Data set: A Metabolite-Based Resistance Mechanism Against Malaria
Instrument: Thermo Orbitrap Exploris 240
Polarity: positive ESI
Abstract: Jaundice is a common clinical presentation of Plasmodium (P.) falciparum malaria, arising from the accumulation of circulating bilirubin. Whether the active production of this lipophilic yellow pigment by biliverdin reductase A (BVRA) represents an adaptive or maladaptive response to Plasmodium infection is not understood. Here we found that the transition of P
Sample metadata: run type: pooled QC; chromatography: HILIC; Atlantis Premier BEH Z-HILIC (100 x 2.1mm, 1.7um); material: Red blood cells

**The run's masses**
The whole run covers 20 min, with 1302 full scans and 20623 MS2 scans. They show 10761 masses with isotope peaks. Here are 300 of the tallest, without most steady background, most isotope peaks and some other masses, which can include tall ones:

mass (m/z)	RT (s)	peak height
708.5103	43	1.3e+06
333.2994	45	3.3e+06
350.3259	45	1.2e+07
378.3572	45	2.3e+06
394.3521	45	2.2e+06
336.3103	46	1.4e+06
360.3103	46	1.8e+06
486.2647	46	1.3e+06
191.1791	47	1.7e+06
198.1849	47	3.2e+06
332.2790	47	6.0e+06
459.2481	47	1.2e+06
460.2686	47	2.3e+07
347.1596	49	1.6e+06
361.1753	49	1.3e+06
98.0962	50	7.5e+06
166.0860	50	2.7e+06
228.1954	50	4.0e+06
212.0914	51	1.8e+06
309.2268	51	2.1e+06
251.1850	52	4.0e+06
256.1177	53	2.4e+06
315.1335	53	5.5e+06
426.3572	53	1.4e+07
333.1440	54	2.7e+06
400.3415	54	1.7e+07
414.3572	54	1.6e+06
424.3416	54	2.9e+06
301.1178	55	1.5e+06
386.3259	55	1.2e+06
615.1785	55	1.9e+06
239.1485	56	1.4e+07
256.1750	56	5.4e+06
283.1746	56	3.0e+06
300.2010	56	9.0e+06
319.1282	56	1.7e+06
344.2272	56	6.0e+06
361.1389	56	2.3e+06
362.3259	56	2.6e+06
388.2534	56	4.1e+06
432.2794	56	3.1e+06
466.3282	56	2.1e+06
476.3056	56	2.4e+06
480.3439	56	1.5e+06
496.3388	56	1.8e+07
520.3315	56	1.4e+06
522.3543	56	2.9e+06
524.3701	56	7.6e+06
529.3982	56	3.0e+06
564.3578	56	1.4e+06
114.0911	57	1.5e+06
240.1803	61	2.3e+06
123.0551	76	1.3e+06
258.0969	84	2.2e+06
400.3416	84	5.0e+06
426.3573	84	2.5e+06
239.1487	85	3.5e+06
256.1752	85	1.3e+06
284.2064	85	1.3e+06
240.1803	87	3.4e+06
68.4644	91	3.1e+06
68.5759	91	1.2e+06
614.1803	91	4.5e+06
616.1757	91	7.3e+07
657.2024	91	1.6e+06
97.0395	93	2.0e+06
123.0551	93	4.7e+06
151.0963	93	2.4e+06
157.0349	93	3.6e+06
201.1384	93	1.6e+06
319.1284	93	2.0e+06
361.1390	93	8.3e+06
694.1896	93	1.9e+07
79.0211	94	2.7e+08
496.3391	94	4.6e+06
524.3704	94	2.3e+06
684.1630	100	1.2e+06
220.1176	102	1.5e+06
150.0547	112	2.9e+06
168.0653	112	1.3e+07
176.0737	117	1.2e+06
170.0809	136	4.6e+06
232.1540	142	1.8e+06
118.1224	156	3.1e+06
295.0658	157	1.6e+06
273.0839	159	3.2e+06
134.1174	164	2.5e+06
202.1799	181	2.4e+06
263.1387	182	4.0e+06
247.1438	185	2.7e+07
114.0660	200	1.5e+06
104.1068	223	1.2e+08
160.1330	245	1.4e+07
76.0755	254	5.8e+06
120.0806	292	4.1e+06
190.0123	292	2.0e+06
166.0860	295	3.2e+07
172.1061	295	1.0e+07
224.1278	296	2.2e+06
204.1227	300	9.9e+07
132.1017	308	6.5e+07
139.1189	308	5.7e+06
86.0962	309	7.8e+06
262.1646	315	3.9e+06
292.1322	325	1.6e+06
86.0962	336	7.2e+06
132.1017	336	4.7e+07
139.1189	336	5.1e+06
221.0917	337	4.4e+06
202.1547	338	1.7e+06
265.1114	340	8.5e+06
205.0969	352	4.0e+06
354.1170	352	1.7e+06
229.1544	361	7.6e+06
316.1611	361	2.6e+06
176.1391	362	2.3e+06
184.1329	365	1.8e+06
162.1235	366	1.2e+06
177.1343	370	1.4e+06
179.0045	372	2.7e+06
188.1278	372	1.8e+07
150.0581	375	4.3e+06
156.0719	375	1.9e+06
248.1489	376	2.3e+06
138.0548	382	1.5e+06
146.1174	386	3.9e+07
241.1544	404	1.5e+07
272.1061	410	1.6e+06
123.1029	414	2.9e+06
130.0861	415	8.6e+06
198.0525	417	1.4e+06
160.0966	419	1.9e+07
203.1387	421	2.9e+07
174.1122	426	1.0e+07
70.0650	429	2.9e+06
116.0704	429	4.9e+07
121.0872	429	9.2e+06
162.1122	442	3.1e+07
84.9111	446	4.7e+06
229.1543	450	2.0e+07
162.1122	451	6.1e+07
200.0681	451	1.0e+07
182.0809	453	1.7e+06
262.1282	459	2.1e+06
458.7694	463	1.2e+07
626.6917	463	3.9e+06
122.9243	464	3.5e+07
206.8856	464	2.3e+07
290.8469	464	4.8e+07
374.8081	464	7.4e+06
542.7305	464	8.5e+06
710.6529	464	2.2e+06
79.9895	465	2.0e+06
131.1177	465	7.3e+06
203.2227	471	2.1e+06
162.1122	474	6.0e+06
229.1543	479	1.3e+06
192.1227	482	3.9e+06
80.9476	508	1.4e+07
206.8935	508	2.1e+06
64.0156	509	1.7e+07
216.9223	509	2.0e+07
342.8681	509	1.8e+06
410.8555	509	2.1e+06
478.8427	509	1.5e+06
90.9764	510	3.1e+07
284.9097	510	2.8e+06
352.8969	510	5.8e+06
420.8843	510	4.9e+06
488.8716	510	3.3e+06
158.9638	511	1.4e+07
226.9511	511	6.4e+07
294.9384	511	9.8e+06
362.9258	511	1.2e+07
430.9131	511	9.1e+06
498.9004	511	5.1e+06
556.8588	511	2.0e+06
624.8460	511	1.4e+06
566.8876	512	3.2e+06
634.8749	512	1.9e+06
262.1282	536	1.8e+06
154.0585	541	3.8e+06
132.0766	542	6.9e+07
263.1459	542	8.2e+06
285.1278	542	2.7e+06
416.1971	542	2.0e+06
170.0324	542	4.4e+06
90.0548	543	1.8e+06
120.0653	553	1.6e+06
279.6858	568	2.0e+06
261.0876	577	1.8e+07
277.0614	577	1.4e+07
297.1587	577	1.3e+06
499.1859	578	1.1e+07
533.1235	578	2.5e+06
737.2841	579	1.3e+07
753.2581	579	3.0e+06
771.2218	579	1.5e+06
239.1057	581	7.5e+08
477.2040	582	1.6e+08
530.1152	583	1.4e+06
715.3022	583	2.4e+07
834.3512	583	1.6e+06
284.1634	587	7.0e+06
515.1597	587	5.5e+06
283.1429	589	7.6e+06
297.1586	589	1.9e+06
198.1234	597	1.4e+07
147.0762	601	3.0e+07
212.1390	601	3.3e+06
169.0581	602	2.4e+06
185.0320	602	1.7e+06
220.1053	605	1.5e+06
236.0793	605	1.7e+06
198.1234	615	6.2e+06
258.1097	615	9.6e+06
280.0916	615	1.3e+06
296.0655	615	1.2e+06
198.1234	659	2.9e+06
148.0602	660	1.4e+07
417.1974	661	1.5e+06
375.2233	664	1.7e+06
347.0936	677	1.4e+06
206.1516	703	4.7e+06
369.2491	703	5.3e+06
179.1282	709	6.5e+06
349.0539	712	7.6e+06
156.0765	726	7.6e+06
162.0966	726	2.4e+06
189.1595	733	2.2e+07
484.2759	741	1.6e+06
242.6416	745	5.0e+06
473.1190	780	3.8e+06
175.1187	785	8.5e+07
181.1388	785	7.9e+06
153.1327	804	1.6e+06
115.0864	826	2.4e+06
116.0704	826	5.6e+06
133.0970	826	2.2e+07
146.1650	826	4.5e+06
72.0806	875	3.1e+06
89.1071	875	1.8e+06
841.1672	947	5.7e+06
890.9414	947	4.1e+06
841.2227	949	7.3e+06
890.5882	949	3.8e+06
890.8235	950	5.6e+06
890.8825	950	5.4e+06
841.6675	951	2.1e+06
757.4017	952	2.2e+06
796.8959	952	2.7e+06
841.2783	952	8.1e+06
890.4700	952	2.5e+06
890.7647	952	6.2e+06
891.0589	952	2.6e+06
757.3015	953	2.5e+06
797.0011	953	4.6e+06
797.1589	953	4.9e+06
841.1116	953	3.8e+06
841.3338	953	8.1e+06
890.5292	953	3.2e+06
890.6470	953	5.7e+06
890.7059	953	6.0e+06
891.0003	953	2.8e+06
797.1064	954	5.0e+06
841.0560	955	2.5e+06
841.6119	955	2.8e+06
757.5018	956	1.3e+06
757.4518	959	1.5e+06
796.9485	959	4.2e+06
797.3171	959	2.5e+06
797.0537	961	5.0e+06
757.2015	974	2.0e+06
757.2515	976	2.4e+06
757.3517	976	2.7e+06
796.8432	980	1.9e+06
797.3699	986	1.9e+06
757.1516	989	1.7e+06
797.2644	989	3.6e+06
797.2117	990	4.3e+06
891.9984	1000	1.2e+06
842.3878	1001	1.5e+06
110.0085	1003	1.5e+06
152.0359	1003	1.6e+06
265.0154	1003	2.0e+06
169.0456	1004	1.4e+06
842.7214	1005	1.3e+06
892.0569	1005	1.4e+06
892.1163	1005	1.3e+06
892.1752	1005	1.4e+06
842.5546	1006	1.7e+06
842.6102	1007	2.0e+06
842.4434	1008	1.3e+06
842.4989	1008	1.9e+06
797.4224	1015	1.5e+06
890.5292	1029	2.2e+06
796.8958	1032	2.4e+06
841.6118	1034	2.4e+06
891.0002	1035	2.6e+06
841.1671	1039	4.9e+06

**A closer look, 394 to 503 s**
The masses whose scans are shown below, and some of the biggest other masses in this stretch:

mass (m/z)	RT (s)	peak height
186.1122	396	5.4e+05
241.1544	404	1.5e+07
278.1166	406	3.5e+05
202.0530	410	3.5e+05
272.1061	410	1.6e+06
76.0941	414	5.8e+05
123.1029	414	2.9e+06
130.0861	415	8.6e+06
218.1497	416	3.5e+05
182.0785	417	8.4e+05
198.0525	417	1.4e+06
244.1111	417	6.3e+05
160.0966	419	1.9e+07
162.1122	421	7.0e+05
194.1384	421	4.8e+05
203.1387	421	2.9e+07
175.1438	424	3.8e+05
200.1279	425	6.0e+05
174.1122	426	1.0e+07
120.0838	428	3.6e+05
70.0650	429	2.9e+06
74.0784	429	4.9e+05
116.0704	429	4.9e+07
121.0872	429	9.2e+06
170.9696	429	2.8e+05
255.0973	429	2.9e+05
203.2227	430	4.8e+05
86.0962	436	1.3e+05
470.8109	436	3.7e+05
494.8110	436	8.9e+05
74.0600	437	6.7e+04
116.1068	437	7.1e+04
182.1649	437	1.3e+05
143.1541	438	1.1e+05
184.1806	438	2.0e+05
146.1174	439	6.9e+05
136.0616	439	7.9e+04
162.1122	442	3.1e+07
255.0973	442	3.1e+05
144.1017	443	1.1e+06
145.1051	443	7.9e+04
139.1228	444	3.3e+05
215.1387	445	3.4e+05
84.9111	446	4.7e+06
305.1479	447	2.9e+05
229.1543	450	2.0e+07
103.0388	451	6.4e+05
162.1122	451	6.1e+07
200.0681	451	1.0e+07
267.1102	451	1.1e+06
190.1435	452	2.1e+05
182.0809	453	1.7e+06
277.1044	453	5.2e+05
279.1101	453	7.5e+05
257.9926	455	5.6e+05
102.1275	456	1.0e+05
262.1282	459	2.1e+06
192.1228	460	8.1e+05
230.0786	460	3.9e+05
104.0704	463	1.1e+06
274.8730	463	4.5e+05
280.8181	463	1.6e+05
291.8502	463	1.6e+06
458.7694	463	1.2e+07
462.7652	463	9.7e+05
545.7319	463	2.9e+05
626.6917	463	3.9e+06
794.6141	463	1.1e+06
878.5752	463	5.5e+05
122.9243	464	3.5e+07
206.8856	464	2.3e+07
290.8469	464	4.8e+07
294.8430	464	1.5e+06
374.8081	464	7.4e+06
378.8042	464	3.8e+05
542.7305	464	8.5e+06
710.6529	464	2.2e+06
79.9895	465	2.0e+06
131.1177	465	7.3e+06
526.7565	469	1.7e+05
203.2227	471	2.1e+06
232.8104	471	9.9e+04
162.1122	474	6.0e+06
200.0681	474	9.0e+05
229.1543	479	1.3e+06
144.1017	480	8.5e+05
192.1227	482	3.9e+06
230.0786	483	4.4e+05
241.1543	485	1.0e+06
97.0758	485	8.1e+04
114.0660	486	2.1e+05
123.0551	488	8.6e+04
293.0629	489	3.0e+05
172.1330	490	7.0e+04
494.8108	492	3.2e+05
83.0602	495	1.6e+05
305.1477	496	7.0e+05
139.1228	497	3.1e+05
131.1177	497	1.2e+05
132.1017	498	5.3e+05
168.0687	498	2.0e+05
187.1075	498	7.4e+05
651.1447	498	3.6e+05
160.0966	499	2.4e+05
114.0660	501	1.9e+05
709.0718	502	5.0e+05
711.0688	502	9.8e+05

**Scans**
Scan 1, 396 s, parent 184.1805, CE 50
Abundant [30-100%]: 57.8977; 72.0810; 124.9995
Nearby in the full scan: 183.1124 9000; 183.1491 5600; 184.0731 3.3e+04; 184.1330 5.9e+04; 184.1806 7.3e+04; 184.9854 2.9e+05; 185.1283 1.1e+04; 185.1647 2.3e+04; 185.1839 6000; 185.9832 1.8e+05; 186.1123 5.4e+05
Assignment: Ion formula C10H22N3+; adduct and structure open. A better scan would help confirm this. The spectrum may be mixed.

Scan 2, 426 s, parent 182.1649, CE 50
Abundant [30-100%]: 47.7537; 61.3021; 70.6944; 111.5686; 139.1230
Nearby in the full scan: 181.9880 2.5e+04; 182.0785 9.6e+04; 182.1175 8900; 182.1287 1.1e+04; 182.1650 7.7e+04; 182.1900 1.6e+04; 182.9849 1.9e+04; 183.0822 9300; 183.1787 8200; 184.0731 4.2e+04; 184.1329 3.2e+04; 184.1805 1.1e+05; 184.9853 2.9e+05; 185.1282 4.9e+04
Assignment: Ion formula C10H20N3+; adduct and structure open. A better scan would help confirm this. The spectrum may be mixed.

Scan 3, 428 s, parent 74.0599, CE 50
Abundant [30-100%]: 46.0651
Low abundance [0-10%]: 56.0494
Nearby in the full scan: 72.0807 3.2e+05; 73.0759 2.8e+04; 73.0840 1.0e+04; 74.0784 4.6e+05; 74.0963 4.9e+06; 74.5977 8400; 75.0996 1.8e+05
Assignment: Tentatively Dimethylformamide, CN(C)C=O (C3H7NO, [M+H]+). Confidence 0.53. The spectrum may be mixed.
Peak formulas, by exact mass:
  46.0651: C2H8N+
  56.0494: C3H6N+
Possible structures for C3H7NO [M+H]+ (probability):
  Dimethylformamide, CN(C)C=O: 53%
  N-Methylacetamide, CNC(C)=O: 13%
  Aminoacetone, CC(=O)CN: 4%
  Propanamide, CCC(N)=O: 3%
  something else: 27%

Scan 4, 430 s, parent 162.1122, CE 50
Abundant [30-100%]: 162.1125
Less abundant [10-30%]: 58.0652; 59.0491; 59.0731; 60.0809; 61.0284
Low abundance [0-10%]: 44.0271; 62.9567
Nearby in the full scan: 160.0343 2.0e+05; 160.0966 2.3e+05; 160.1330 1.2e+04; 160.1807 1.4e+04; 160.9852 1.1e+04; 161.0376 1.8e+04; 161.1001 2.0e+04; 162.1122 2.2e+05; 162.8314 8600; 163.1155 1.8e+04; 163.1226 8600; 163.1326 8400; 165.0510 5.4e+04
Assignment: Ion formula C7H16NO3+; adduct and structure open. Confidence 1.00.
Peak formulas, by exact mass:
  58.0652: C3H8N+
  59.0491: C3H7O+
  60.0809: C3H10N+
  61.0284: C2H5O2+
  162.1125: C7H16NO3+ precursor

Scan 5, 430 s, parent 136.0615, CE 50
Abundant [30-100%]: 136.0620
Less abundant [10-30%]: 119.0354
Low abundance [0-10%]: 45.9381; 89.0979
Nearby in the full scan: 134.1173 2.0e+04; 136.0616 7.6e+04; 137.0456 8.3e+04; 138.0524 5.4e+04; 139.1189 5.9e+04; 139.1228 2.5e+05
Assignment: Ion formula C5H6N5+; adduct and structure open.

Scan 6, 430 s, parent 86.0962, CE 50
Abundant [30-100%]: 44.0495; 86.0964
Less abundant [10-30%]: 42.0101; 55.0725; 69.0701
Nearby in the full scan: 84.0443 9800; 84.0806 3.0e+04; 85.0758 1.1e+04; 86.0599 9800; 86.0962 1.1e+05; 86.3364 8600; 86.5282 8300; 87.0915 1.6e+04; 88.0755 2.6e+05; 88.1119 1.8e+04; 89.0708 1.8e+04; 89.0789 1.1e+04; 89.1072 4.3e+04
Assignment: Ion formula C5H12N+; adduct and structure open. Possibly formed in the source. Confidence 1.00.
Peak formulas, by exact mass:
  44.0495: C2H6N+
  69.0701: C5H9+
  86.0964: C5H12N+ precursor

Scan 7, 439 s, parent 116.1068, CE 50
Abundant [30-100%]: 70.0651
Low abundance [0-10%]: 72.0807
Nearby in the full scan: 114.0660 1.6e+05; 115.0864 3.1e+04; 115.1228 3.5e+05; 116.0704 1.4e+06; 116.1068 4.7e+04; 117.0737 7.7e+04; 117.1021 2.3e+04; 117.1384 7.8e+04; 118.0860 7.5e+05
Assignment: Ion formula C6H14NO+; adduct and structure open. Confidence 1.00.
Peak formulas, by exact mass:
  70.0651: C4H8N+

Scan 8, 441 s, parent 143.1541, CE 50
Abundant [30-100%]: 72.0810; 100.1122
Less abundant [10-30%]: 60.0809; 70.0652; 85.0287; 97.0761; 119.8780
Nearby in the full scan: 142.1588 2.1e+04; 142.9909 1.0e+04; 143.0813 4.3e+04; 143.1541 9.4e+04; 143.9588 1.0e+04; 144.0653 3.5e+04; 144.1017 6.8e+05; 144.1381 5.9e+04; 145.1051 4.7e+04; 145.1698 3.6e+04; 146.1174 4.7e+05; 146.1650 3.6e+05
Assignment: Ion formula C8H19N2+; adduct and structure open. Confidence 0.99.
Peak formulas, by exact mass:
  60.0809: C3H10N+
  70.0652: C4H8N+
  72.0810: C4H10N+
  100.1122: C6H14N+

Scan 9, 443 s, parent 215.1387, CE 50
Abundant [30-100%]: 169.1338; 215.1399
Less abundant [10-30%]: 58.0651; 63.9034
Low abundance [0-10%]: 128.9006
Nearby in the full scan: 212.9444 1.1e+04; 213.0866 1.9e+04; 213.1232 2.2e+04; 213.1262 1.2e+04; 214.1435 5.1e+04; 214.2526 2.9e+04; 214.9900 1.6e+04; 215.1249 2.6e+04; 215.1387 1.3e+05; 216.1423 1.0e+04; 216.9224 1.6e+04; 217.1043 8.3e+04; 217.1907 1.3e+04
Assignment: Ion C10H19N2O3+, likely [M+H]+ of C10H18N2O3; structure open. Confidence 0.70.
Peak formulas, by exact mass:
  58.0651: C3H8N+
  169.1338: C9H17N2O+
  215.1399: C10H19N2O3+ precursor

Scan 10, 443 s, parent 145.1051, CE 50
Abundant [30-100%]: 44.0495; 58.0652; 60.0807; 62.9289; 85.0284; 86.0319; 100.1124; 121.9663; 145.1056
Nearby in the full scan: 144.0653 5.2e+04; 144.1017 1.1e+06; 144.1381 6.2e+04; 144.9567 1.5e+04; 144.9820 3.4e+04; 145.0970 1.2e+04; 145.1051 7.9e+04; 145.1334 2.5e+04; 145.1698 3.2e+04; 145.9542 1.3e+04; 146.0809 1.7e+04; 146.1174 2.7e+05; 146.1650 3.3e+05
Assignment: Ion formula C7H14NO2+; adduct and structure open. The selected precursor is its M+1 isotope peak. Confidence 0.98. The spectrum may be mixed.

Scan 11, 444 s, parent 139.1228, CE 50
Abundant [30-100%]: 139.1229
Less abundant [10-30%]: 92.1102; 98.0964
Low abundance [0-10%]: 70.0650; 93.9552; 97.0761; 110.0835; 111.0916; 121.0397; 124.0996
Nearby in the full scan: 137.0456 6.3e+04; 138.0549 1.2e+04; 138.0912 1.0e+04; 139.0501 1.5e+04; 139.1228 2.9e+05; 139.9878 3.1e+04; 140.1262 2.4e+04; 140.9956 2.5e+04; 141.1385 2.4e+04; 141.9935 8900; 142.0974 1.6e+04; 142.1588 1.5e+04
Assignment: Ion formula C8H15N2+; adduct and structure open. Confidence 1.00.
Peak formulas, by exact mass:
  70.0650: C4H8N+
  97.0761: C5H9N2+
  98.0964: C6H12N+
  111.0916: C6H11N2+
  139.1229: C8H15N2+ precursor

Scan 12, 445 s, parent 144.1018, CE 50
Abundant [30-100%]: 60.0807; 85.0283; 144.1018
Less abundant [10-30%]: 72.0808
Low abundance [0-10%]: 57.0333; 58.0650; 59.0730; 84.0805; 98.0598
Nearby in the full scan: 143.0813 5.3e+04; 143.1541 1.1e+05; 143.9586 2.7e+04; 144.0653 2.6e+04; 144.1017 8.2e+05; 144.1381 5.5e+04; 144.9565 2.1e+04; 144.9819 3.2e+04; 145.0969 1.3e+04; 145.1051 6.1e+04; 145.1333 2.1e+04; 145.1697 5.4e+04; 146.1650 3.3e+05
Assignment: Ion formula C7H14NO2+; adduct and structure open. Confidence 1.00.
Peak formulas, by exact mass:
  58.0650: C3H8N+
  60.0807: C3H10N+
  72.0808: C4H10N+
  85.0283: C4H5O2+
  144.1018: C7H14NO2+ precursor

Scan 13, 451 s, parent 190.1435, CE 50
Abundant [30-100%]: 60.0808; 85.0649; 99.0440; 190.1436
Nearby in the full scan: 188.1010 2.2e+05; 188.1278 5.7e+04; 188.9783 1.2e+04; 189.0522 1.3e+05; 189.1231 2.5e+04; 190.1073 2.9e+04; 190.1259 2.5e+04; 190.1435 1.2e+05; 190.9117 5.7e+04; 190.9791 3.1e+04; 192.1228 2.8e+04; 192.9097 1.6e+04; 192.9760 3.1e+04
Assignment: Ion formula C9H20NO3+; adduct and structure open. Confidence 0.99.
Peak formulas, by exact mass:
  60.0808: C3H10N+
  85.0649: C5H9O+
  99.0440: C5H7O2+
  190.1436: C9H20NO3+ precursor

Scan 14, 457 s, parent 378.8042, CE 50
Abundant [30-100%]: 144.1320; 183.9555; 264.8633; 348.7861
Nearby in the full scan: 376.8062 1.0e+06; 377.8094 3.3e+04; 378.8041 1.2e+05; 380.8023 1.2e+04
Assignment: Likely inorganic or metal-containing ion. Confidence 0.65.

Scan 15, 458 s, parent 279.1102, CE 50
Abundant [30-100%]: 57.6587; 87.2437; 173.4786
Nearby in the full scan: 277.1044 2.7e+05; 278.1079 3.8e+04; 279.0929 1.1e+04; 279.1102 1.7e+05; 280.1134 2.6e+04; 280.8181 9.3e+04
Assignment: Ion formula C12H20KN2O3+; adduct and structure open. This ion alone may not settle the call. Much of the strong signal is not assigned to this ion.

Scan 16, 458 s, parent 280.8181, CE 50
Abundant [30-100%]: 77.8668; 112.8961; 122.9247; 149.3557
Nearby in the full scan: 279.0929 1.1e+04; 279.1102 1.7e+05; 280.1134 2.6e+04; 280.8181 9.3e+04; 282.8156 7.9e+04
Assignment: Likely inorganic or metal-containing ion. A better scan would help confirm this. Confidence 0.78.

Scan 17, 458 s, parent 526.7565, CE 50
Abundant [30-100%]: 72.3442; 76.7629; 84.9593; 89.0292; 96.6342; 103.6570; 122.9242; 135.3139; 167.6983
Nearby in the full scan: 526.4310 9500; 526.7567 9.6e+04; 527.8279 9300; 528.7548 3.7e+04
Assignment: Likely inorganic or metal-containing ion. A better scan would help confirm this. Confidence 0.78.

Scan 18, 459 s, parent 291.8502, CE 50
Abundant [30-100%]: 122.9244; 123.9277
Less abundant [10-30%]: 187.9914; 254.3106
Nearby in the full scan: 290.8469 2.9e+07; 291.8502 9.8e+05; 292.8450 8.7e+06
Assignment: Likely inorganic or metal-containing ion. Confidence 0.65.

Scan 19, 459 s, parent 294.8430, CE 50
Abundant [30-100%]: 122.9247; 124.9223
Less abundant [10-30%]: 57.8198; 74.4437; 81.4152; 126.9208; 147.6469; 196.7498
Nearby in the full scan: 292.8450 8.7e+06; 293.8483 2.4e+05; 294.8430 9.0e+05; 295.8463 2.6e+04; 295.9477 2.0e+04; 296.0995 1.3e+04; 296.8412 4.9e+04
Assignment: Likely inorganic or metal-containing ion. Confidence 0.80.

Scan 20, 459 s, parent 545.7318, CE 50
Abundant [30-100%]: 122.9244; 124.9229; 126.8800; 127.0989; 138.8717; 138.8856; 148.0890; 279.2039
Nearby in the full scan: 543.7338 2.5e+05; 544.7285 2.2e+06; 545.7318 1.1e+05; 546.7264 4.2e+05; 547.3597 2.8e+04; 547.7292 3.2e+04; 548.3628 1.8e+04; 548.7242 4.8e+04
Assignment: Likely inorganic or metal-containing ion. Confidence 0.65.

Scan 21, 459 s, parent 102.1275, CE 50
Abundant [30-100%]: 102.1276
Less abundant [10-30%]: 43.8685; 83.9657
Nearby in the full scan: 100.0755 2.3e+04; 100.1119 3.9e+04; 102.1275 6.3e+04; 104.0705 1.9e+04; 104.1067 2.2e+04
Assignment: Ion formula C6H16N+; adduct and structure open. A better scan would help confirm this.

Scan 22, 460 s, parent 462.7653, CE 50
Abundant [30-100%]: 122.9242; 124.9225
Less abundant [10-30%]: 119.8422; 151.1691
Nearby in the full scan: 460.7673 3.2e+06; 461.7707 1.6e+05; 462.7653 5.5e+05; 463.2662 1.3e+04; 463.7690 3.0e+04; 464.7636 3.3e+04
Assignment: Likely inorganic or metal-containing ion. Confidence 0.65.

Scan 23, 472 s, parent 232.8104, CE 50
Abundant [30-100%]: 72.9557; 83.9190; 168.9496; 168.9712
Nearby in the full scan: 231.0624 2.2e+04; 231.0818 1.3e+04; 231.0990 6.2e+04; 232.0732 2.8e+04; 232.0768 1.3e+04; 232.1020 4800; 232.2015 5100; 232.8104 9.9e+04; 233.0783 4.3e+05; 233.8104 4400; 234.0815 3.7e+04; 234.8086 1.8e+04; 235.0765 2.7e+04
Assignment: Likely inorganic or metal-containing ion. Confidence 0.65. The spectrum may be mixed.

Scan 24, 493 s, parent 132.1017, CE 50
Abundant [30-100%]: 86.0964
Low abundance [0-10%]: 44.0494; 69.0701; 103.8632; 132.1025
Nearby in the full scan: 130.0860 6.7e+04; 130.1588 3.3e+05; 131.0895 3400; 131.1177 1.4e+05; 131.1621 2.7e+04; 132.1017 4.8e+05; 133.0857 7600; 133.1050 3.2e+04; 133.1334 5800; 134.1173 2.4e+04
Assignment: [M+H]+ of C6H13NO2; probably Leucine, CC(C)CC(N)C(=O)O or a near isomer. Confidence 0.82. Likely class: Carboxylic acids and derivatives.
Peak formulas, by exact mass:
  44.0494: C2H6N+
  69.0701: C5H9+
  86.0964: C5H12N+
  132.1025: C6H14NO2+ precursor

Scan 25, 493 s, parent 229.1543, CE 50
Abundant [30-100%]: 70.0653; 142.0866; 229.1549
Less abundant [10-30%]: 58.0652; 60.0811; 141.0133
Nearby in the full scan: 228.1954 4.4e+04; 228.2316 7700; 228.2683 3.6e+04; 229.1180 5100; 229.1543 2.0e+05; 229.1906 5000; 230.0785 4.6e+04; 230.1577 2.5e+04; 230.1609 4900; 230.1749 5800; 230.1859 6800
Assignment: Ion C11H21N2O3+, likely [M+H]+ of C11H20N2O3; structure open. Confidence 0.73.
Peak formulas, by exact mass:
  58.0652: C3H8N+
  60.0811: C3H10N+
  70.0653: C4H8N+
  142.0866: C7H12NO2+
  229.1549: C11H21N2O3+ precursor

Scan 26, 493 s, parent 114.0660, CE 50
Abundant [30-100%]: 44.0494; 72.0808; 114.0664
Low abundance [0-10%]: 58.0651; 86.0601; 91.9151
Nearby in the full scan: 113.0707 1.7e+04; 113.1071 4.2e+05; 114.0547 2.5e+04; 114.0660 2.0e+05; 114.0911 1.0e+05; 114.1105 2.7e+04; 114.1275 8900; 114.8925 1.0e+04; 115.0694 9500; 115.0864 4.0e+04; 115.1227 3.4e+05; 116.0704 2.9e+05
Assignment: Likely Creatinine, CN1CC(=O)NC1=N (C4H7N3O, [M+H]+). Confidence 0.87. Likely class: Carboxylic acids and derivatives.
Peak formulas, by exact mass:
  44.0494: C2H6N+
  58.0651: C3H8N+
  114.0664: C4H8N3O+ precursor
Possible structures for C4H7N3O [M+H]+ (probability):
  Creatinine, CN1CC(=O)NC1=N: 87%
  something else: 13%

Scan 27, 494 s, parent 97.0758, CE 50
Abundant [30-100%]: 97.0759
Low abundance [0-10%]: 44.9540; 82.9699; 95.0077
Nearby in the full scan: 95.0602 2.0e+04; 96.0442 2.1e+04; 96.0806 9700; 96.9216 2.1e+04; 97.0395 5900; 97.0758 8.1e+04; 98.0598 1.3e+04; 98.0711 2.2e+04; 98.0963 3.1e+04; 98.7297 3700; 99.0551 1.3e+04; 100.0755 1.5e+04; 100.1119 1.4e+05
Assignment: Ion formula probably C5H9N2+.

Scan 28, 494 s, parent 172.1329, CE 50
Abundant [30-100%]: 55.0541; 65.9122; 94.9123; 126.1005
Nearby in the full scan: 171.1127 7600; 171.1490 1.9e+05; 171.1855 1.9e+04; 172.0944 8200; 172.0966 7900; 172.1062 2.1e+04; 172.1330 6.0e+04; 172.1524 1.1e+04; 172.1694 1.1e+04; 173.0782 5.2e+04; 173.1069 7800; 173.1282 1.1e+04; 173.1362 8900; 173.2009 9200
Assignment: Ion formula C9H18NO2+; adduct and structure open. Much of the strong signal is not assigned to this ion. The spectrum may be mixed.

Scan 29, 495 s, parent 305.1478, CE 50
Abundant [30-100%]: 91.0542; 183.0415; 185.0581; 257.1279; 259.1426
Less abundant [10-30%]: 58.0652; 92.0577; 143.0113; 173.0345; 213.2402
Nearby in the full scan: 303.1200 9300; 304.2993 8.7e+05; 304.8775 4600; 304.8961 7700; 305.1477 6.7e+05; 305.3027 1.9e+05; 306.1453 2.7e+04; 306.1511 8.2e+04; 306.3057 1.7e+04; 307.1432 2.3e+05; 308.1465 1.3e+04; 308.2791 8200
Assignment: Mass differences fit CH2O2 to 259.1426. Fragments with one fitting formula: 91.0542 C7H7+, 58.0652 C3H8N+. Commonly read as 91.0542 (benzyl or tropylium), though other structures fit. No confident formula. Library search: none.

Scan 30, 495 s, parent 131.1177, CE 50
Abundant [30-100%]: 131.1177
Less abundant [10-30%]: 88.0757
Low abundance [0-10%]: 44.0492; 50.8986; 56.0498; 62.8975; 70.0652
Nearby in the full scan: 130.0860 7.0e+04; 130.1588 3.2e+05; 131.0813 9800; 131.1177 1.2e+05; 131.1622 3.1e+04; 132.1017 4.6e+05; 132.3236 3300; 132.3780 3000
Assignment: Ion C6H15N2O+, likely [M+H]+ of C6H14N2O; structure open. Confidence 0.86.
Peak formulas, by exact mass:
  44.0492: C2H6N+
  56.0498: C3H6N+
  70.0652: C4H8N+
  88.0757: C4H10NO+
  131.1177: C6H15N2O+ precursor

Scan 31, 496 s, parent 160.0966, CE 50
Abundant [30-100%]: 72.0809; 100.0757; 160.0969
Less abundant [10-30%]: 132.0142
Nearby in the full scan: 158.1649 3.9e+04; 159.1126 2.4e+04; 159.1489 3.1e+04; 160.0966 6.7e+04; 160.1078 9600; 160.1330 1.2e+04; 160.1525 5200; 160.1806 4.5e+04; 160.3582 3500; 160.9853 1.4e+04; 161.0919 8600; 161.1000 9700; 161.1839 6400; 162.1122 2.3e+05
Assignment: Ion C7H14NO3+, likely [M+H]+ of C7H13NO3; structure open. Confidence 0.72. The spectrum may be mixed.
Peak formulas, by exact mass:
  72.0809: C4H10N+
  100.0757: C5H10NO+
  160.0969: C7H14NO3+ precursor
Possible structures for C7H13NO3 [M+H]+ (probability):
  3-morpholin-4-ylpropanoic acid, O=C(O)CCN1CCOCC1: 7%
  [1-(ethylamino)-1-oxopropan-2-yl] acetate, CCNC(=O)C(C)OC(C)=O: 3%
  something else: 90%

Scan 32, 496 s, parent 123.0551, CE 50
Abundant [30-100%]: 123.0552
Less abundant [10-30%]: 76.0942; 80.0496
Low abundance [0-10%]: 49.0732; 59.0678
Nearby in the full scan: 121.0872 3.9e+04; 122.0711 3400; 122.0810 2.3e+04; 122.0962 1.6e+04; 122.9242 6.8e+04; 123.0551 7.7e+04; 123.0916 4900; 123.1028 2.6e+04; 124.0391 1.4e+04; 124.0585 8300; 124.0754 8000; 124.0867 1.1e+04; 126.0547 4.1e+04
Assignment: Ion formula probably C6H7N2O+. The spectrum may be mixed.

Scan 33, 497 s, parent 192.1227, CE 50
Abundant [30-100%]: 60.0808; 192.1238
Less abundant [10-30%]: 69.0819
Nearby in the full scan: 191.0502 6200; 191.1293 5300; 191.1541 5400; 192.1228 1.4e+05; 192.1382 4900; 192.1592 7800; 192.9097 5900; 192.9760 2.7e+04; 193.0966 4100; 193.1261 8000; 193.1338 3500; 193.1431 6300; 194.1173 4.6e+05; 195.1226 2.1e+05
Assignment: Ion formula C8H18NO4+; adduct and structure open. A better scan would help confirm this. Confidence 0.97.
Peak formulas, by exact mass:
  60.0808: C3H10N+
  192.1238: C8H18NO4+ precursor

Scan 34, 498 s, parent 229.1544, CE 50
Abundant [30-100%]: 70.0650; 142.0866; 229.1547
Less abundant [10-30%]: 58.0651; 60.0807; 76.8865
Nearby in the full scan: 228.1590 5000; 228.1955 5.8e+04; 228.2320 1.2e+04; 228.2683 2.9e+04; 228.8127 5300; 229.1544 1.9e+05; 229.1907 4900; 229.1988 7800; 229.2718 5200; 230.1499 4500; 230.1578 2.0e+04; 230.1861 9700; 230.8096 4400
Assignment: Ion C11H21N2O3+, likely [M+H]+ of C11H20N2O3; structure open. Confidence 0.74.
Peak formulas, by exact mass:
  58.0651: C3H8N+
  60.0807: C3H10N+
  70.0650: C4H8N+
  142.0866: C7H12NO2+
  229.1547: C11H21N2O3+ precursor

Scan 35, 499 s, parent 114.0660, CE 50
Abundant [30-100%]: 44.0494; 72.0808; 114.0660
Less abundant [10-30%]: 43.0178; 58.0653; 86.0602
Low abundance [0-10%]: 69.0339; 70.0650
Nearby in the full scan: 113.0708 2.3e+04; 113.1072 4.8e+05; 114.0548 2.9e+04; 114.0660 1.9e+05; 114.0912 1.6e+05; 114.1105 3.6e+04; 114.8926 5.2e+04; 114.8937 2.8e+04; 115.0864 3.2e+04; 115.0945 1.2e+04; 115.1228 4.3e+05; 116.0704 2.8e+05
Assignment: Likely Creatinine, CN1CC(=O)NC1=N (C4H7N3O, [M+H]+). Confidence 0.87. Likely class: Carboxylic acids and derivatives. The spectrum may be mixed.
Peak formulas, by exact mass:
  43.0178: C2H3O+
  44.0494: C2H6N+
  58.0653: C3H8N+
  114.0660: C4H8N3O+ precursor
Possible structures for C4H7N3O [M+H]+ (probability):
  Creatinine, CN1CC(=O)NC1=N: 87%
  something else: 13%

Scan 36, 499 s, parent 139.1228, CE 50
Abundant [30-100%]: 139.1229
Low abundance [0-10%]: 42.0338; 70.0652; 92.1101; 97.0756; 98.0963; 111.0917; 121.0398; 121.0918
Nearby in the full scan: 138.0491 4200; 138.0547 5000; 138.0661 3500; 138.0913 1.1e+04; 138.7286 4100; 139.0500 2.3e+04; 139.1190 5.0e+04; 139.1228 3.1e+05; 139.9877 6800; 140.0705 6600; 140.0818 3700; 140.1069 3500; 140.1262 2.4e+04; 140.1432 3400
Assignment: Ion formula C8H15N2+; adduct and structure open. Confidence 1.00.
Peak formulas, by exact mass:
  42.0338: C2H4N+
  70.0652: C4H8N+
  97.0756: C5H9N2+
  98.0963: C6H12N+
  111.0917: C6H11N2+
  139.1229: C8H15N2+ precursor

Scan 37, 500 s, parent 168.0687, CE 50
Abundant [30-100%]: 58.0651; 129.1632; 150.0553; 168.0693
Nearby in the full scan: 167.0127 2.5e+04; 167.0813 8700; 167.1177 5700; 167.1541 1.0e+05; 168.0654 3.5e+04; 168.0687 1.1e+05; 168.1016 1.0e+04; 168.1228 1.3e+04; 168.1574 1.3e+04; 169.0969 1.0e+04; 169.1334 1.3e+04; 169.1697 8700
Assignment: Ion formula probably C5H14NO3S+. A better scan would help confirm this.

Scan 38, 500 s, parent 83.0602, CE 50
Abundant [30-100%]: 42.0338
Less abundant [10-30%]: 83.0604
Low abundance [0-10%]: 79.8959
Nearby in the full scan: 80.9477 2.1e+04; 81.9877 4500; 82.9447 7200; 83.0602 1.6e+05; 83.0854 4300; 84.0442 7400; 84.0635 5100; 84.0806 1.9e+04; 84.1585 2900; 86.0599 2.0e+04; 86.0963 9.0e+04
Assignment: Ion formula C4H7N2+; adduct and structure open. A better scan would help confirm this. Confidence 0.97.
Peak formulas, by exact mass:
  42.0338: C2H4N+
  83.0604: C4H7N2+ precursor

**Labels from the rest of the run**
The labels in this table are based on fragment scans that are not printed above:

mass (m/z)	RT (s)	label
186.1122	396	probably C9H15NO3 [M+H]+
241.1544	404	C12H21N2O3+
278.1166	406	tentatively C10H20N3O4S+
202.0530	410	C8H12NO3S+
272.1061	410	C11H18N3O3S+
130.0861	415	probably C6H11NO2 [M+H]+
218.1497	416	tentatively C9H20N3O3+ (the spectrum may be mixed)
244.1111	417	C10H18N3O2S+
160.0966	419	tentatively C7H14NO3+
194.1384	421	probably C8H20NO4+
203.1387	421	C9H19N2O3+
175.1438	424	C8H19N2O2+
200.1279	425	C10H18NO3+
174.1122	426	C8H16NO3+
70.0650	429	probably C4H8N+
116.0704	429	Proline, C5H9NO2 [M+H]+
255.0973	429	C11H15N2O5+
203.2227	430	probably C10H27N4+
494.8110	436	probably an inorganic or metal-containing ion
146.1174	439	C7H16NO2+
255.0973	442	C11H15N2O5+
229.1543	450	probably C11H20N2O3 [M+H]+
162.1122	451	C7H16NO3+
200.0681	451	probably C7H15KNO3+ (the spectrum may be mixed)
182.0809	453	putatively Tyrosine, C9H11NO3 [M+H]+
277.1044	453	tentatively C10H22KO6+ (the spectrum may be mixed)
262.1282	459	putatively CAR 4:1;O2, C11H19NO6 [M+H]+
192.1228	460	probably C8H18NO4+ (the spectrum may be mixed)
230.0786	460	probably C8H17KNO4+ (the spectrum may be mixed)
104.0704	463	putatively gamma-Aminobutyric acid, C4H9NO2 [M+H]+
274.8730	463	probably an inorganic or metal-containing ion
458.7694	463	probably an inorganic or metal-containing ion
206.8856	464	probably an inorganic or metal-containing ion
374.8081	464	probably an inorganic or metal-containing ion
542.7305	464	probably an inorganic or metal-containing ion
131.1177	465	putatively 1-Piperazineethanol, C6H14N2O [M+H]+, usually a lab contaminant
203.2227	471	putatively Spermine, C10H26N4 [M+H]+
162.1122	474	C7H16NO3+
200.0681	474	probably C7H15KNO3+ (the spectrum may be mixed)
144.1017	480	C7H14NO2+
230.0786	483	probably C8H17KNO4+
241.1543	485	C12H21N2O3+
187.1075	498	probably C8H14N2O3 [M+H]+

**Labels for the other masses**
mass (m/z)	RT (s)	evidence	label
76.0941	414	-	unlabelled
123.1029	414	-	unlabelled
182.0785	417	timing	probably [M+Na]+ of the molecule that gives 160.0966 (tentatively C7H13NO3)
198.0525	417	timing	probably [M+K]+ of the molecule that gives 160.0966 (tentatively C7H13NO3)
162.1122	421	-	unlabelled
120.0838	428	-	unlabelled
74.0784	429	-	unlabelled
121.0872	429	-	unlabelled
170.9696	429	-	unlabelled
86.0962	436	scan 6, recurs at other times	C5H12N+ (perhaps background, or a peak's tail)
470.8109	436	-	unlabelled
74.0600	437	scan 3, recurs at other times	tentatively Dimethylformamide, C3H7NO [M+H]+ (the spectrum may be mixed), usually a lab contaminant (perhaps background, or a peak's tail)
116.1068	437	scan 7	C6H14NO+
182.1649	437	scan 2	probably C10H20N3+ (the spectrum may be mixed)
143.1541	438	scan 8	C8H19N2+
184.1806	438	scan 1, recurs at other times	probably C10H22N3+ (the spectrum may be mixed) (perhaps background, or a peak's tail)
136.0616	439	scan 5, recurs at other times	probably C5H6N5+ (perhaps background, or a peak's tail)
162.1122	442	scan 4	C7H16NO3+
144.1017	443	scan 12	C7H14NO2+
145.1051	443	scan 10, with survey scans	probably an isotope peak of 144.1017
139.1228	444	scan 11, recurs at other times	C8H15N2+ (perhaps background, or a peak's tail)
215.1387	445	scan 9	probably C10H18N2O3 [M+H]+
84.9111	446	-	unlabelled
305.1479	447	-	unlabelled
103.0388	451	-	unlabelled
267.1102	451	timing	probably [M+K]+ of the molecule that gives 229.1543 (C11H20N2O3)
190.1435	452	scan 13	C9H20NO3+
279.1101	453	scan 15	probably C12H20KN2O3+ (the spectrum may be mixed)
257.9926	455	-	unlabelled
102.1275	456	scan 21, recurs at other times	probably C6H16N+ (perhaps background, or a peak's tail)
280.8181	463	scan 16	probably an inorganic or metal-containing ion
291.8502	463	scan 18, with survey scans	probably an isotope peak of 290.8469
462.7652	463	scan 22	probably an inorganic or metal-containing ion
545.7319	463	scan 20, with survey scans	probably an isotope peak of 542.7305
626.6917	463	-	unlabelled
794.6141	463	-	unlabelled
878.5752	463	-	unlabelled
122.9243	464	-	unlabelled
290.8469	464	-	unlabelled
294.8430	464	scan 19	probably an inorganic or metal-containing ion
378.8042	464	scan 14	probably an inorganic or metal-containing ion
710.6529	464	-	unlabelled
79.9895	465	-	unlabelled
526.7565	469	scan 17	probably an inorganic or metal-containing ion
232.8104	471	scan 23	probably an inorganic or metal-containing ion
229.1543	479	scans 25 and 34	probably C11H20N2O3 [M+H]+
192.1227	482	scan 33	probably C8H18NO4+
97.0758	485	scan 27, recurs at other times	tentatively C5H9N2+ (perhaps background, or a peak's tail)
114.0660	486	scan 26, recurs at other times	likely Creatinine, C4H7N3O [M+H]+ (perhaps background, or a peak's tail)
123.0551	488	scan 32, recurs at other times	tentatively C6H7N2O+ (the spectrum may be mixed) (perhaps background, or a peak's tail)
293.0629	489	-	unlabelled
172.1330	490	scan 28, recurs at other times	probably C9H18NO2+ (the spectrum may be mixed) (perhaps background, or a peak's tail)
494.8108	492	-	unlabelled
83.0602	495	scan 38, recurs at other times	probably C4H7N2+ (perhaps background, or a peak's tail)
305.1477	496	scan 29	unlabelled
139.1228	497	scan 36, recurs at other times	C8H15N2+ (perhaps background, or a peak's tail)
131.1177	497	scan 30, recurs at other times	probably C6H14N2O [M+H]+ (perhaps background, or a peak's tail)
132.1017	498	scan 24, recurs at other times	likely Leucine or an isomer, C6H13NO2 [M+H]+ (perhaps background, or a peak's tail)
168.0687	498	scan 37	tentatively C5H14NO3S+
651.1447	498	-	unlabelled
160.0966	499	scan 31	probably C7H13NO3 [M+H]+ (the spectrum may be mixed)
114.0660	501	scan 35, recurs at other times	likely Creatinine, C4H7N3O [M+H]+ (the spectrum may be mixed) (perhaps background, or a peak's tail)
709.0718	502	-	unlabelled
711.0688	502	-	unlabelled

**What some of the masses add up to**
- At 419 s, 3 masses probably come from one molecule, C7H13NO3: 160.0966 [M+H]+, 182.0785 [M+Na]+ and 198.0525 [M+K]+.
- At 450 s, 2 masses probably come from one molecule, C11H20N2O3: 229.1543 [M+H]+ and 267.1102 [M+K]+.